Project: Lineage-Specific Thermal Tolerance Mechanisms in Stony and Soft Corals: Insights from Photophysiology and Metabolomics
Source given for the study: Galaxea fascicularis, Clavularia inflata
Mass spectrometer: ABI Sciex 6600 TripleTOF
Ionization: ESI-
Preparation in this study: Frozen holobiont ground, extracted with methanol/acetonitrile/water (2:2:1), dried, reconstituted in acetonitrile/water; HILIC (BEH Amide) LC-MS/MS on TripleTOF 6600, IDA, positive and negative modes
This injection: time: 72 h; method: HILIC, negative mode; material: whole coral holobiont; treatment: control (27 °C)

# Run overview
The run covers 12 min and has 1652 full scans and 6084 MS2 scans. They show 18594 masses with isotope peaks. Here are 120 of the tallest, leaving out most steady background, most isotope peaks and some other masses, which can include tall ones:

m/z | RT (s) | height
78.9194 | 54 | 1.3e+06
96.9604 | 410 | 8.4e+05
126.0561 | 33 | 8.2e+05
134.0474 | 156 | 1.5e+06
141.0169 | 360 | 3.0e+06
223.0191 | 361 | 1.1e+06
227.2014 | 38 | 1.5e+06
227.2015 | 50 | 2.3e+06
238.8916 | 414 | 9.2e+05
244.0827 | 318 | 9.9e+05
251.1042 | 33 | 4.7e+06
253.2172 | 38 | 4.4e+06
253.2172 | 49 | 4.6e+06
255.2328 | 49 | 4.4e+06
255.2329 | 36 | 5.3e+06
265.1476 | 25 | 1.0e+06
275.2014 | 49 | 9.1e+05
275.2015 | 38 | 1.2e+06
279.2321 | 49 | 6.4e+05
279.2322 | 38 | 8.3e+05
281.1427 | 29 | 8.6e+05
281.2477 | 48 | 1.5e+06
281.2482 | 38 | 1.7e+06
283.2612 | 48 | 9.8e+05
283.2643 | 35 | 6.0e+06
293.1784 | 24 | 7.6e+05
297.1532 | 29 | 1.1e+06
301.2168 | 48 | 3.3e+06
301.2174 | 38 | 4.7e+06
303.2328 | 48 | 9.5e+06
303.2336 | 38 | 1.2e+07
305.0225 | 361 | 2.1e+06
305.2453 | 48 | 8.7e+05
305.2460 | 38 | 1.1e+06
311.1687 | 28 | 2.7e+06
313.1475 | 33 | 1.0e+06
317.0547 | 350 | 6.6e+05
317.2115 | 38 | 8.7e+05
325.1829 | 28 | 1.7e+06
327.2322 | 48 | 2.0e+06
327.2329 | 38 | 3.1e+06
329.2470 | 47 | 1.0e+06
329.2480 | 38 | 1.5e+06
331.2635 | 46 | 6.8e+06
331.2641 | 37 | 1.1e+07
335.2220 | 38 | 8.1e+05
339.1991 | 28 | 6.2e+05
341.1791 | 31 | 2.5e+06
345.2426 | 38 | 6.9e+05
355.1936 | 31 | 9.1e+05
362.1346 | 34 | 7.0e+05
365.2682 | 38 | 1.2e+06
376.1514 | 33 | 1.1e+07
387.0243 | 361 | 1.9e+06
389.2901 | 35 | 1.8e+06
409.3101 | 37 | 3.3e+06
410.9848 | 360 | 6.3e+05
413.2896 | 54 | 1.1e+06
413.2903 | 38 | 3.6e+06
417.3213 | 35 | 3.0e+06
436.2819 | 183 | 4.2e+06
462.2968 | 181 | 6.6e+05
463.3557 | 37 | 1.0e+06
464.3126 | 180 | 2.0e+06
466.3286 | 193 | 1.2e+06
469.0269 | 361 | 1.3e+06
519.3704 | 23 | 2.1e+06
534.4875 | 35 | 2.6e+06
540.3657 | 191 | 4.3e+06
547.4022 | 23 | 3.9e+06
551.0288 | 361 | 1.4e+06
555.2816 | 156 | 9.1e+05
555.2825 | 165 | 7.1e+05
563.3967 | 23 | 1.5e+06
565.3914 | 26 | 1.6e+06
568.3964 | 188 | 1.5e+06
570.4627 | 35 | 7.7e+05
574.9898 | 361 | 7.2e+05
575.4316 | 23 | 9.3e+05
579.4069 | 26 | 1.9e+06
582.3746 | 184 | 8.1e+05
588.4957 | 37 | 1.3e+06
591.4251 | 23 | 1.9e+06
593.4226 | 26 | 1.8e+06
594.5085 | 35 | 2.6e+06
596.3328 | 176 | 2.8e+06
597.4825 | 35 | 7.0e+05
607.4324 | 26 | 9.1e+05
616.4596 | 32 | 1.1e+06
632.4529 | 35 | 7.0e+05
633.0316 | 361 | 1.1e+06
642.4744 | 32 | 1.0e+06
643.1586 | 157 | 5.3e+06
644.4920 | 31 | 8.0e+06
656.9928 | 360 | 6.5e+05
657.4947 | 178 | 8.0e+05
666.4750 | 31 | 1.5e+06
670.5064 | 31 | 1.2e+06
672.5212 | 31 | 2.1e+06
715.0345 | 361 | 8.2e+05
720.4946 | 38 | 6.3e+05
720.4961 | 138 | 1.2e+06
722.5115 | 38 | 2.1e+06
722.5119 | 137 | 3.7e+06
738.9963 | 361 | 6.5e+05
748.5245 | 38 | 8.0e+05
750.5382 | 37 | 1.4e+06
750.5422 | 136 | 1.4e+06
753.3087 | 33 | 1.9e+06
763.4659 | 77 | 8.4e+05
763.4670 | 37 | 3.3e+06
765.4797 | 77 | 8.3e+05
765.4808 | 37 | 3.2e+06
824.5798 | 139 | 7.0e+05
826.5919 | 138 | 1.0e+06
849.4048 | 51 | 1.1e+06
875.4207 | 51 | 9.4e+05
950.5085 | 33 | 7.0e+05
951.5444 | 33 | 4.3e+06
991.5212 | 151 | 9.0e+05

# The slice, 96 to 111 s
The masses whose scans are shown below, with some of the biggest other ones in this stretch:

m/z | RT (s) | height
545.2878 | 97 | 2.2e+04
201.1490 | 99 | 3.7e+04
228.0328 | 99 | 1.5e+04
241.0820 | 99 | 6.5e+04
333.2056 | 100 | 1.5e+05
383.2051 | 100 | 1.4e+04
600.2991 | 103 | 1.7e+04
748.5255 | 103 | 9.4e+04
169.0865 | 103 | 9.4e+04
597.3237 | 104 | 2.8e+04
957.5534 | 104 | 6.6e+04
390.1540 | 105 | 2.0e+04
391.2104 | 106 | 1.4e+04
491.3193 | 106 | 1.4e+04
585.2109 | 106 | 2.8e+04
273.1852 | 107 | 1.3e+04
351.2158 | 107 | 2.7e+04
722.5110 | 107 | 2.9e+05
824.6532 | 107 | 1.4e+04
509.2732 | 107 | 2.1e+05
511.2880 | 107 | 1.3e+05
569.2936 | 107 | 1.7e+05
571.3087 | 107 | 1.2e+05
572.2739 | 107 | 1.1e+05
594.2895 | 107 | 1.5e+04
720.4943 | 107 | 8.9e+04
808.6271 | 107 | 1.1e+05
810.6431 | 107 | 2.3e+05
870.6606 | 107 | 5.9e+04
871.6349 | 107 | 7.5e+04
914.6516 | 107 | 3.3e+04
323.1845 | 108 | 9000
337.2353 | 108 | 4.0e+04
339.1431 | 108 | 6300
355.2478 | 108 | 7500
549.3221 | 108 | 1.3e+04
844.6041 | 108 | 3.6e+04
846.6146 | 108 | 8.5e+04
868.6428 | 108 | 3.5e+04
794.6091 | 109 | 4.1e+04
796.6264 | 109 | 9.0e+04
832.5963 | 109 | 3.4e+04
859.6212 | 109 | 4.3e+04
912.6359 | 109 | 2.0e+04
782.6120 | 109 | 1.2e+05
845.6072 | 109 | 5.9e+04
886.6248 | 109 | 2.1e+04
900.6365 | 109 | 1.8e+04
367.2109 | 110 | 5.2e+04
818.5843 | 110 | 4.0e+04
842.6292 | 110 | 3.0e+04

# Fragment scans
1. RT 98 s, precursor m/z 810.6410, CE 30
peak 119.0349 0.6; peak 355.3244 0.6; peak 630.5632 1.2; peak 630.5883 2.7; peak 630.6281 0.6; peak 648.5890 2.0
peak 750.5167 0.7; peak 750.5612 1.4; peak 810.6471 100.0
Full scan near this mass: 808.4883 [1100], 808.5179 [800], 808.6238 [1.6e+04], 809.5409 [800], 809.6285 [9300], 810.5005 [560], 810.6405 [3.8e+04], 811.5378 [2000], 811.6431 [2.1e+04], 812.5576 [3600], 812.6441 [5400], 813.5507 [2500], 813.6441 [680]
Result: Best ion formula, uncertain: C47H88NO9-. This scan alone may not settle the call.
Assigned peaks: 119.0349 C4H7O4-; 355.3244 C25H41N-•; 648.5890 C41H78NO4-; 750.5612 C44H78O9-•; 810.6471 C47H88NO9- precursor

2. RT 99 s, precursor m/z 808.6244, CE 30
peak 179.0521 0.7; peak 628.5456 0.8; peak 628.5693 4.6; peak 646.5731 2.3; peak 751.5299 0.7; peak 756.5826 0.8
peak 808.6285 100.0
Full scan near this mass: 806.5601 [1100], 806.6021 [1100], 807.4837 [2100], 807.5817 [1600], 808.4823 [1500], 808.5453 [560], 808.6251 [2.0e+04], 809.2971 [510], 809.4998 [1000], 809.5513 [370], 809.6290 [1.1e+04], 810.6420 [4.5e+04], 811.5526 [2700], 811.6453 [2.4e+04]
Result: Ion C47H86NO9-, likely [M-H]- of C47H87NO9; structure open.
Assigned peaks: 628.5456 C44H70NO-; 628.5693 C41H74NO3-; 756.5826 C46H78NO7-; 808.6285 C47H86NO9- precursor

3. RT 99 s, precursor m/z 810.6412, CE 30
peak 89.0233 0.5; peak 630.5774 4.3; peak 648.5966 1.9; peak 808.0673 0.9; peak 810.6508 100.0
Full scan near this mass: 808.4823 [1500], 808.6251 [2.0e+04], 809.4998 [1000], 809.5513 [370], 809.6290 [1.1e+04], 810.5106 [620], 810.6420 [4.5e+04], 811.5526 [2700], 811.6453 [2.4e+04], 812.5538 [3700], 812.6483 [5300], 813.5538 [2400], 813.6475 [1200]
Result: Ion C47H88NO9-, likely [M-H]- of C47H89NO9; structure open. Likely class: Sphingolipids.
Assigned peaks: 89.0233 C3H5O3-; 648.5966 C41H78NO4-; 810.6508 C47H88NO9- precursor

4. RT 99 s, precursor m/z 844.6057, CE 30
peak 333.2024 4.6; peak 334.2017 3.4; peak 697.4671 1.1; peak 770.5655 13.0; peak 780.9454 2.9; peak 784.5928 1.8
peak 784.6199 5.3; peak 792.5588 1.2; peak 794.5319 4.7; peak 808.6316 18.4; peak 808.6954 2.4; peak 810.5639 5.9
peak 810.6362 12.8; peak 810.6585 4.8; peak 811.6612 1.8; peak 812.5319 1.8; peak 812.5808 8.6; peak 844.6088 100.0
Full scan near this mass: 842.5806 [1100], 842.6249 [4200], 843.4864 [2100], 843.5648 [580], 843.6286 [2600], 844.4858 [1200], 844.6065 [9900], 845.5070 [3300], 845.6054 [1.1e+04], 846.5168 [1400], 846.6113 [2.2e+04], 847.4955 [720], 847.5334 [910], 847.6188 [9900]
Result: Appears at about the same time as scan 2, and together they fit one molecule, C47H87NO9, as [M-H]- there and [M+Cl]- here. From this scan alone: Neutral losses: CH4O to 812.5808, HCl to 808.6316.

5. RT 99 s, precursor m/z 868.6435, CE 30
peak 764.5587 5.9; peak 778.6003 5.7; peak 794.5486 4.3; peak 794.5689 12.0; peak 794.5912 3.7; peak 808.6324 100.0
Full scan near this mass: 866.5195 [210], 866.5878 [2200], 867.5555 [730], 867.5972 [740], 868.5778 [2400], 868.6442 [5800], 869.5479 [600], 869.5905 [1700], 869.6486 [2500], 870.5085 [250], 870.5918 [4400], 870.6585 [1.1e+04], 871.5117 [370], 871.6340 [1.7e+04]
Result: Elutes with scan 2, and the two masses fit one molecule, C47H87NO9, as [M-H]- there and [M+CH3COO]- here. That would make the ion C49H90NO11-.
Assigned peaks: 808.6324 C47H86NO9- loss of C2H4O2

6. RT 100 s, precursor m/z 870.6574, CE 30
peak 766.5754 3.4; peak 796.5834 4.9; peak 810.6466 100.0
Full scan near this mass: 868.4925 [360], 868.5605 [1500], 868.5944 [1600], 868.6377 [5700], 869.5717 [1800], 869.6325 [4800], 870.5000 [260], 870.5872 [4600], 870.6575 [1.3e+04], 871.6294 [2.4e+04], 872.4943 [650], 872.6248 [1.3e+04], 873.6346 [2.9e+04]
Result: Elutes with scan 3, and the two masses fit one molecule, C47H89NO9, as [M-H]- there and [M+CH3COO]- here. So this ion is probably C49H92NO11-.
Assigned peaks: 810.6466 C47H88NO9- loss of C2H4O2

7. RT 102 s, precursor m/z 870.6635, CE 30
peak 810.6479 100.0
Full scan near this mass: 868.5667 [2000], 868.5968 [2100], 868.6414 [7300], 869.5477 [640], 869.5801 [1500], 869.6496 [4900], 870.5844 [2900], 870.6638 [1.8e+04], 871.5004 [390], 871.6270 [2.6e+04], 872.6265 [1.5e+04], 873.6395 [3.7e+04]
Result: Comes out with scan 3, and the two masses fit one molecule, C47H89NO9, as [M-H]- there and [M+CH3COO]- here. The ion is then C49H92NO11-.
Assigned peaks: 810.6479 C47H88NO9- loss of C2H4O2

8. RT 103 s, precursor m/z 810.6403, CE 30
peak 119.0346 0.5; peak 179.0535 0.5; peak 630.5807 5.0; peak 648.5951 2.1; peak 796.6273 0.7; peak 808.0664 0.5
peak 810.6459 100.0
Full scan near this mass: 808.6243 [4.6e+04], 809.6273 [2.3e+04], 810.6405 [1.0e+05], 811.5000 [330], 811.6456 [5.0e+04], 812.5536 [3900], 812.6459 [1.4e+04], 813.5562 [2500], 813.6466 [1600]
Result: Probably HexCer 41:2;O3, C47H89NO9, as [M-H]-.
Assigned peaks: 119.0346 C4H7O4-; 630.5807 C41H76NO3-; 648.5951 C41H78NO4-; 796.6273 C46H86NO9- loss of CH2; 810.6459 C47H88NO9- precursor

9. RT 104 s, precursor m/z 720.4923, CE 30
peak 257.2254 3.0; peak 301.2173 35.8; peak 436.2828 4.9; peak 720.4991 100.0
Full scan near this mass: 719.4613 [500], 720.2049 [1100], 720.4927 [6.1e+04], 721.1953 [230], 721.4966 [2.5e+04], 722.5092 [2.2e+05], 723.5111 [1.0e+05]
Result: Tentatively the lipid PE O-36:6 (C41H72NO7P, [M-H]-).
Assigned peaks: 257.2254 C19H29-; 301.2173 C20H29O2-; 436.2828 C21H43NO6P-; 720.4991 C41H71NO7P- precursor

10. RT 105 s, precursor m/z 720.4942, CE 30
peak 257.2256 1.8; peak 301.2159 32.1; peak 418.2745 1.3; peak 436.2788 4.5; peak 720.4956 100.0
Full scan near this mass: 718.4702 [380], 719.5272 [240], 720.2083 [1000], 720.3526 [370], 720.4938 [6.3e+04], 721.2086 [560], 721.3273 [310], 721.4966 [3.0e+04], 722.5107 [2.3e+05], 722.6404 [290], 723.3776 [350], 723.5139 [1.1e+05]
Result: Tentatively the lipid PE O-36:6 (C41H72NO7P, [M-H]-).
Assigned peaks: 257.2256 C19H29-; 301.2159 C20H29O2-; 720.4956 C41H71NO7P- precursor

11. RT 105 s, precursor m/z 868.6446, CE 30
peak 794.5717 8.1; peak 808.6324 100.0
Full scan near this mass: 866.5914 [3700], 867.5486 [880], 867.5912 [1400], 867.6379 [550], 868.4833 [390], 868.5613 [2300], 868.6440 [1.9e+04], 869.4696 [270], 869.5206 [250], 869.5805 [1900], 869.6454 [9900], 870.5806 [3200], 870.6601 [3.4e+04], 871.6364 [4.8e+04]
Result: Comes out with scan 2, and together they fit one molecule, C47H87NO9, as [M-H]- there and [M+CH3COO]- here. So this ion is probably C49H90NO11-.
Assigned peaks: 808.6324 C47H86NO9- loss of C2H4O2

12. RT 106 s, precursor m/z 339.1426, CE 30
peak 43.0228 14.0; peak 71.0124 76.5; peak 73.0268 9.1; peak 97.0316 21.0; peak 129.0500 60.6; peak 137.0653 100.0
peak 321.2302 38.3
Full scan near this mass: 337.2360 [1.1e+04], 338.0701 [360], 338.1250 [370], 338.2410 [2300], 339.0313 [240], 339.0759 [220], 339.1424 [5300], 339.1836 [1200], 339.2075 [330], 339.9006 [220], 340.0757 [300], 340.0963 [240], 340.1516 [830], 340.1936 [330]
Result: Best ion formula, uncertain: C17H23O7-. This scan alone may not settle the call.

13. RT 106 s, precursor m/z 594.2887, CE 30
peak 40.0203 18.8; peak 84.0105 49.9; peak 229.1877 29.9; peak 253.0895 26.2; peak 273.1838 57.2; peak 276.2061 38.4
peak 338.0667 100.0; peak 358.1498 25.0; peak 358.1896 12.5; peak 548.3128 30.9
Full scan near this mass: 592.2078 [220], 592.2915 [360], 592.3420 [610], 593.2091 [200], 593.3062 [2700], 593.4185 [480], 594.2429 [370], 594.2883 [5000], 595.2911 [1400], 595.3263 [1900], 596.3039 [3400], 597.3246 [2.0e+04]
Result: Small ions: 40.0203 C2H2N-.

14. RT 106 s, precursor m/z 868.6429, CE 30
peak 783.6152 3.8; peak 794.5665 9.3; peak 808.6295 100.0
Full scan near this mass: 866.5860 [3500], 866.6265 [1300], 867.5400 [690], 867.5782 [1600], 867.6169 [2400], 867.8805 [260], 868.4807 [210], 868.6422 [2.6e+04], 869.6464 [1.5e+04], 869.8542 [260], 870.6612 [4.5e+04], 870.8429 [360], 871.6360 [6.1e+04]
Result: Elutes with scan 2, and the two masses fit one molecule, C47H87NO9, as [M-H]- there and [M+CH3COO]- here. So this ion is probably C49H90NO11-.
Assigned peaks: 808.6295 C47H86NO9- loss of C2H4O2

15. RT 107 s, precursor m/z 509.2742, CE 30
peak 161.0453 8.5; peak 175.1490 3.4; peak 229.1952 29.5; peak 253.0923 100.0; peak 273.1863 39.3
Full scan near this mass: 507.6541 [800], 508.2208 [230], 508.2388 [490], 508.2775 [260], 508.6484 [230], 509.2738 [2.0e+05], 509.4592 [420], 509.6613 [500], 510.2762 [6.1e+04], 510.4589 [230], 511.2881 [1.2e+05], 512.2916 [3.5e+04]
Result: Probably MGMG 18:5, C27H42O9, as [M-H]-.
Assigned peaks: 161.0453 C6H9O5-; 229.1952 C17H25-; 253.0923 C9H17O8-; 273.1863 C18H25O2-

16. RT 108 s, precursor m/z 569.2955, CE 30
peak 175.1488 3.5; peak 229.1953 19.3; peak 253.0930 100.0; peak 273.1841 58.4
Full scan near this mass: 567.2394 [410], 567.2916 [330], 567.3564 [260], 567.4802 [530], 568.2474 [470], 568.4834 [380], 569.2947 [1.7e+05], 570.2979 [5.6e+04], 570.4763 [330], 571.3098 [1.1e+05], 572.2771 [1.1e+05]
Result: Comes out with scan 15, and the two masses fit one molecule, C27H42O9, as [M-H]- there and [M+CH3COO]- here. Tentatively the lipid MGMG 18:5 (C27H42O9, [M+CH3COO]-).
Assigned peaks: 229.1953 C17H25-; 253.0930 C9H17O8-; 273.1841 C18H25O2-

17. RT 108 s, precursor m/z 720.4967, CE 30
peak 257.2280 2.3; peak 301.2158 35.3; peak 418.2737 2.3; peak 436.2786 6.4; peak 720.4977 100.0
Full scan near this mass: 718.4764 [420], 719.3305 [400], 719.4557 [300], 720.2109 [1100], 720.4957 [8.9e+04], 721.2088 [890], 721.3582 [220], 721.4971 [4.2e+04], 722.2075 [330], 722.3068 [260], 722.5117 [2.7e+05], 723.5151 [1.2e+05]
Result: Tentatively the lipid PE O-36:6 (C41H72NO7P, [M-H]-).
Assigned peaks: 257.2280 C19H29-; 301.2158 C20H29O2-; 418.2737 C21H41NO5P-; 720.4977 C41H71NO7P- precursor

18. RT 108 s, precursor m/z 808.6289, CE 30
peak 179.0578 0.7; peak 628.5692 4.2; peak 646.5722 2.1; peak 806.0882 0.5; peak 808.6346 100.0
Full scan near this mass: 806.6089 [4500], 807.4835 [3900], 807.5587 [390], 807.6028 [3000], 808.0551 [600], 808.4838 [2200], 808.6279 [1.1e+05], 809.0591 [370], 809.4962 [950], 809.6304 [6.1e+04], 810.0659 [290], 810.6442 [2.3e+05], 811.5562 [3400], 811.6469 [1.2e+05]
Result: Ion C47H86NO9-, likely [M-H]- of C47H87NO9; structure open. Likely class: Sphingolipids.
Assigned peaks: 179.0578 C9H9NO3-•; 628.5692 C41H74NO3-; 808.6346 C47H86NO9- precursor

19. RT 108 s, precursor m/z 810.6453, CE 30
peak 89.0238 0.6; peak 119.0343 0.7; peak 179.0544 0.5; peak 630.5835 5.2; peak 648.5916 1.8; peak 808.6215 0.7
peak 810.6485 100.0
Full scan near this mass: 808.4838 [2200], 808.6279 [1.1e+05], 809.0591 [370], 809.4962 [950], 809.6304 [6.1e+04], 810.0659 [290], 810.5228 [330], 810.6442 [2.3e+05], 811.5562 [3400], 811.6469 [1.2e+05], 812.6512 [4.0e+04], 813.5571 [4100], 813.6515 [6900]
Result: Lipid HexCer 41:2;O3 (C47H89NO9, [M-H]-); chains and positions are not fixed.
Assigned peaks: 89.0238 C3H5O3-; 119.0343 C4H7O4-; 630.5835 C41H76NO3-; 648.5916 C41H78NO4-; 810.6485 C47H88NO9- precursor

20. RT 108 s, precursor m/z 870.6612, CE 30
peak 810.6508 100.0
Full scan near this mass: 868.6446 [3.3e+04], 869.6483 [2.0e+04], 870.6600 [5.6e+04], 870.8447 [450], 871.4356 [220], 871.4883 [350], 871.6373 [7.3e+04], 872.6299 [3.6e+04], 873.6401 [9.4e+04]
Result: Comes out with scan 8, and the two masses fit one molecule, C47H89NO9, as [M-H]- there and [M+CH3COO]- here. The ion is then C49H92NO11-.
Assigned peaks: 810.6508 C47H88NO9- loss of C2H4O2

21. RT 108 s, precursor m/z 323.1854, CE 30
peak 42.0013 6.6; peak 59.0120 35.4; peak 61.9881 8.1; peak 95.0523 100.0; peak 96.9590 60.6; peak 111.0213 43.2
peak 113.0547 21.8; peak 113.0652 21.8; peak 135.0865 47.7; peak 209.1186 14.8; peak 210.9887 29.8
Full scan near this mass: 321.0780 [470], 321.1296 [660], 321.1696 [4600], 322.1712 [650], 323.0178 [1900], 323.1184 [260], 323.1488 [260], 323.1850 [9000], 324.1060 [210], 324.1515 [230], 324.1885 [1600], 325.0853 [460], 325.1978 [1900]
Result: Best ion formula, uncertain: C18H27O5-. This scan alone may not settle the call. Much of the strong signal is not assigned to this ion.

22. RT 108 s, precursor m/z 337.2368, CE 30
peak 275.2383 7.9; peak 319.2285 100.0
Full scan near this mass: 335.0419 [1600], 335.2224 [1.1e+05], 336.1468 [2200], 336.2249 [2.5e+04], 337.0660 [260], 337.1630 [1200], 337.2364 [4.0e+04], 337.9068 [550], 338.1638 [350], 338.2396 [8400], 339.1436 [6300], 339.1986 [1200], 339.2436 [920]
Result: Ion formula C20H33O4-; adduct and structure open.
Assigned peaks: 275.2383 C19H31O- loss of CH2O3; 319.2285 C20H31O3- loss of H2O

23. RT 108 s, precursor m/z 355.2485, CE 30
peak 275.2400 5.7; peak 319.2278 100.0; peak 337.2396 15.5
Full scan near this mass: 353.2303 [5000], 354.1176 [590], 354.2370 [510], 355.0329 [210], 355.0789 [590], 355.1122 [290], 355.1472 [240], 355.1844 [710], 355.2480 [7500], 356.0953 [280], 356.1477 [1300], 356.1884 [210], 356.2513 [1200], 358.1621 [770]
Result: Ion C20H35O5-, likely [M-H]- of C20H36O5; structure open. Likely class: Fatty Acyls.
Structure candidates for C20H36O5 [M-H]-, most likely first: 13,14-dihydro Prostaglandin E1, CCCCCC(O)CCC1C(O)CC(=O)C1CCCCCCC(=O)O 0.12; none of these 0.88
Assigned peaks: 319.2278 C20H31O3- loss of 2 H2O; 337.2396 C20H33O4- loss of H2O

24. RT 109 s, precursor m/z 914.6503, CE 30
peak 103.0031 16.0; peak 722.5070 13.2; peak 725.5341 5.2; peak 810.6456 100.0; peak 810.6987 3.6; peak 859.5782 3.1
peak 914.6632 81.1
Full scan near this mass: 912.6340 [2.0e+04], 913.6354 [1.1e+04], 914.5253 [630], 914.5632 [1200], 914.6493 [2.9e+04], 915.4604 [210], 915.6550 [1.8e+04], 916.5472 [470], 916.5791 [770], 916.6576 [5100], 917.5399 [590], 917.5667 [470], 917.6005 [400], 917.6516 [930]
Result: Best ion formula, uncertain: C50H93NO11P-. This ion alone may not settle the call.

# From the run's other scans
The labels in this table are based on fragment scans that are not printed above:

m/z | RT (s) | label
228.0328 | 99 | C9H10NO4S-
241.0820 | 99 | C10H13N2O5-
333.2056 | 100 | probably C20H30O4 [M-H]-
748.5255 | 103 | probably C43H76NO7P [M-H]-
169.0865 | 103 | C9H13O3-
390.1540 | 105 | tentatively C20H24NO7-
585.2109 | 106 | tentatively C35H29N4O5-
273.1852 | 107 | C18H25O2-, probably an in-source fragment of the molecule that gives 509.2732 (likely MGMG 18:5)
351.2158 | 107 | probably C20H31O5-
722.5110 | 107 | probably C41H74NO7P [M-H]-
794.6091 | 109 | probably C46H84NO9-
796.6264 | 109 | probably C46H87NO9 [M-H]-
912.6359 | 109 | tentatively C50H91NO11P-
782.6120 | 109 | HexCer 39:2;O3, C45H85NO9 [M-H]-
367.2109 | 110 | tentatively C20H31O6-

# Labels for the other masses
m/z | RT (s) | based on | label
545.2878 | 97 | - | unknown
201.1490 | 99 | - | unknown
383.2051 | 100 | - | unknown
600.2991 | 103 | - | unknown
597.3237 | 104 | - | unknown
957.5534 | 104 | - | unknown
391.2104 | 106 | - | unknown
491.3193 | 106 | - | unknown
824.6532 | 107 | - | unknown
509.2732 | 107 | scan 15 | likely MGMG 18:5, C27H42O9 [M-H]-
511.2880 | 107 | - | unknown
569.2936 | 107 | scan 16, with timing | probably [M+CH3COO]- of the molecule that gives 509.2732 (likely MGMG 18:5)
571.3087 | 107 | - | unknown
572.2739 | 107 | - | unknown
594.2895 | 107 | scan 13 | unknown
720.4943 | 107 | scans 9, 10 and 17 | tentatively PE O-36:6, C41H72NO7P [M-H]-
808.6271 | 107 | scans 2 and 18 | probably C47H87NO9 [M-H]-
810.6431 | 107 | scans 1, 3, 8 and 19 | likely HexCer 41:2;O3, C47H89NO9 [M-H]-
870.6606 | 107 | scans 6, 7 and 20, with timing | probably [M+CH3COO]- of the molecule that gives 810.6431 (likely HexCer 41:2;O3)
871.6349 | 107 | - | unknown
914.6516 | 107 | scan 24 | tentatively C50H93NO11P-
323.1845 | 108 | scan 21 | tentatively C18H27O5- (the spectrum may be mixed)
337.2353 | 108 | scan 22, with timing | probably [M-H-H2O]- of the molecule that gives 355.2478 (C20H36O5)
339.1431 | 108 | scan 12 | tentatively C17H23O7-
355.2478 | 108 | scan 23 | probably C20H36O5 [M-H]-
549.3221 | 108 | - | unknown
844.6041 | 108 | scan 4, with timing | probably [M+Cl]- of the molecule that gives 808.6271 (C47H87NO9)
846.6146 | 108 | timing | probably [M+Cl]- of the molecule that gives 810.6431 (likely HexCer 41:2;O3)
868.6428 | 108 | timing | probably [M+CH3COO]- of the molecule that gives 808.6271 (C47H87NO9)
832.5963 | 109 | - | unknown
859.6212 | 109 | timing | probably [M+NO3]- of the molecule that gives 796.6264 (C46H87NO9)
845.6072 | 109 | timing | probably [M+NO3]- of the molecule that gives 782.6120 (HexCer 39:2;O3)
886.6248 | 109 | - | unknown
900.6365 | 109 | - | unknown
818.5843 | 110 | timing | probably [M+Cl]- of the molecule that gives 782.6120 (HexCer 39:2;O3)
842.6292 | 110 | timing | probably [M+CH3COO]- of the molecule that gives 782.6120 (HexCer 39:2;O3)

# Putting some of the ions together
- At 107 s, 3 masses probably come from one molecule, likely HexCer 41:2;O3 (C47H89NO9): 810.6431 [M-H]-, 870.6606 [M+CH3COO]- and 846.6146 [M+Cl]-.
- At 107 s, 3 masses probably come from one molecule, likely MGMG 18:5 (C27H42O9): 509.2732 [M-H]-, 569.2936 [M+CH3COO]- and 273.1852 fragment.
- At 107 s, 3 masses probably come from one molecule, C47H87NO9: 808.6271 [M-H]-, 868.6428 [M+CH3COO]- and 844.6041 [M+Cl]-.
- At 108 s, 2 masses probably come from one molecule, C20H36O5: 355.2478 [M-H]- and 337.2353 [M-H-H2O]-.
- At 109 s, 2 masses probably come from one molecule, C46H87NO9: 796.6264 [M-H]- and 859.6212 [M+NO3]-.
- At 109 s, 4 masses probably come from one molecule, HexCer 39:2;O3 (C45H85NO9): 782.6120 [M-H]-, 842.6292 [M+CH3COO]-, 818.5843 [M+Cl]- and 845.6072 [M+NO3]-.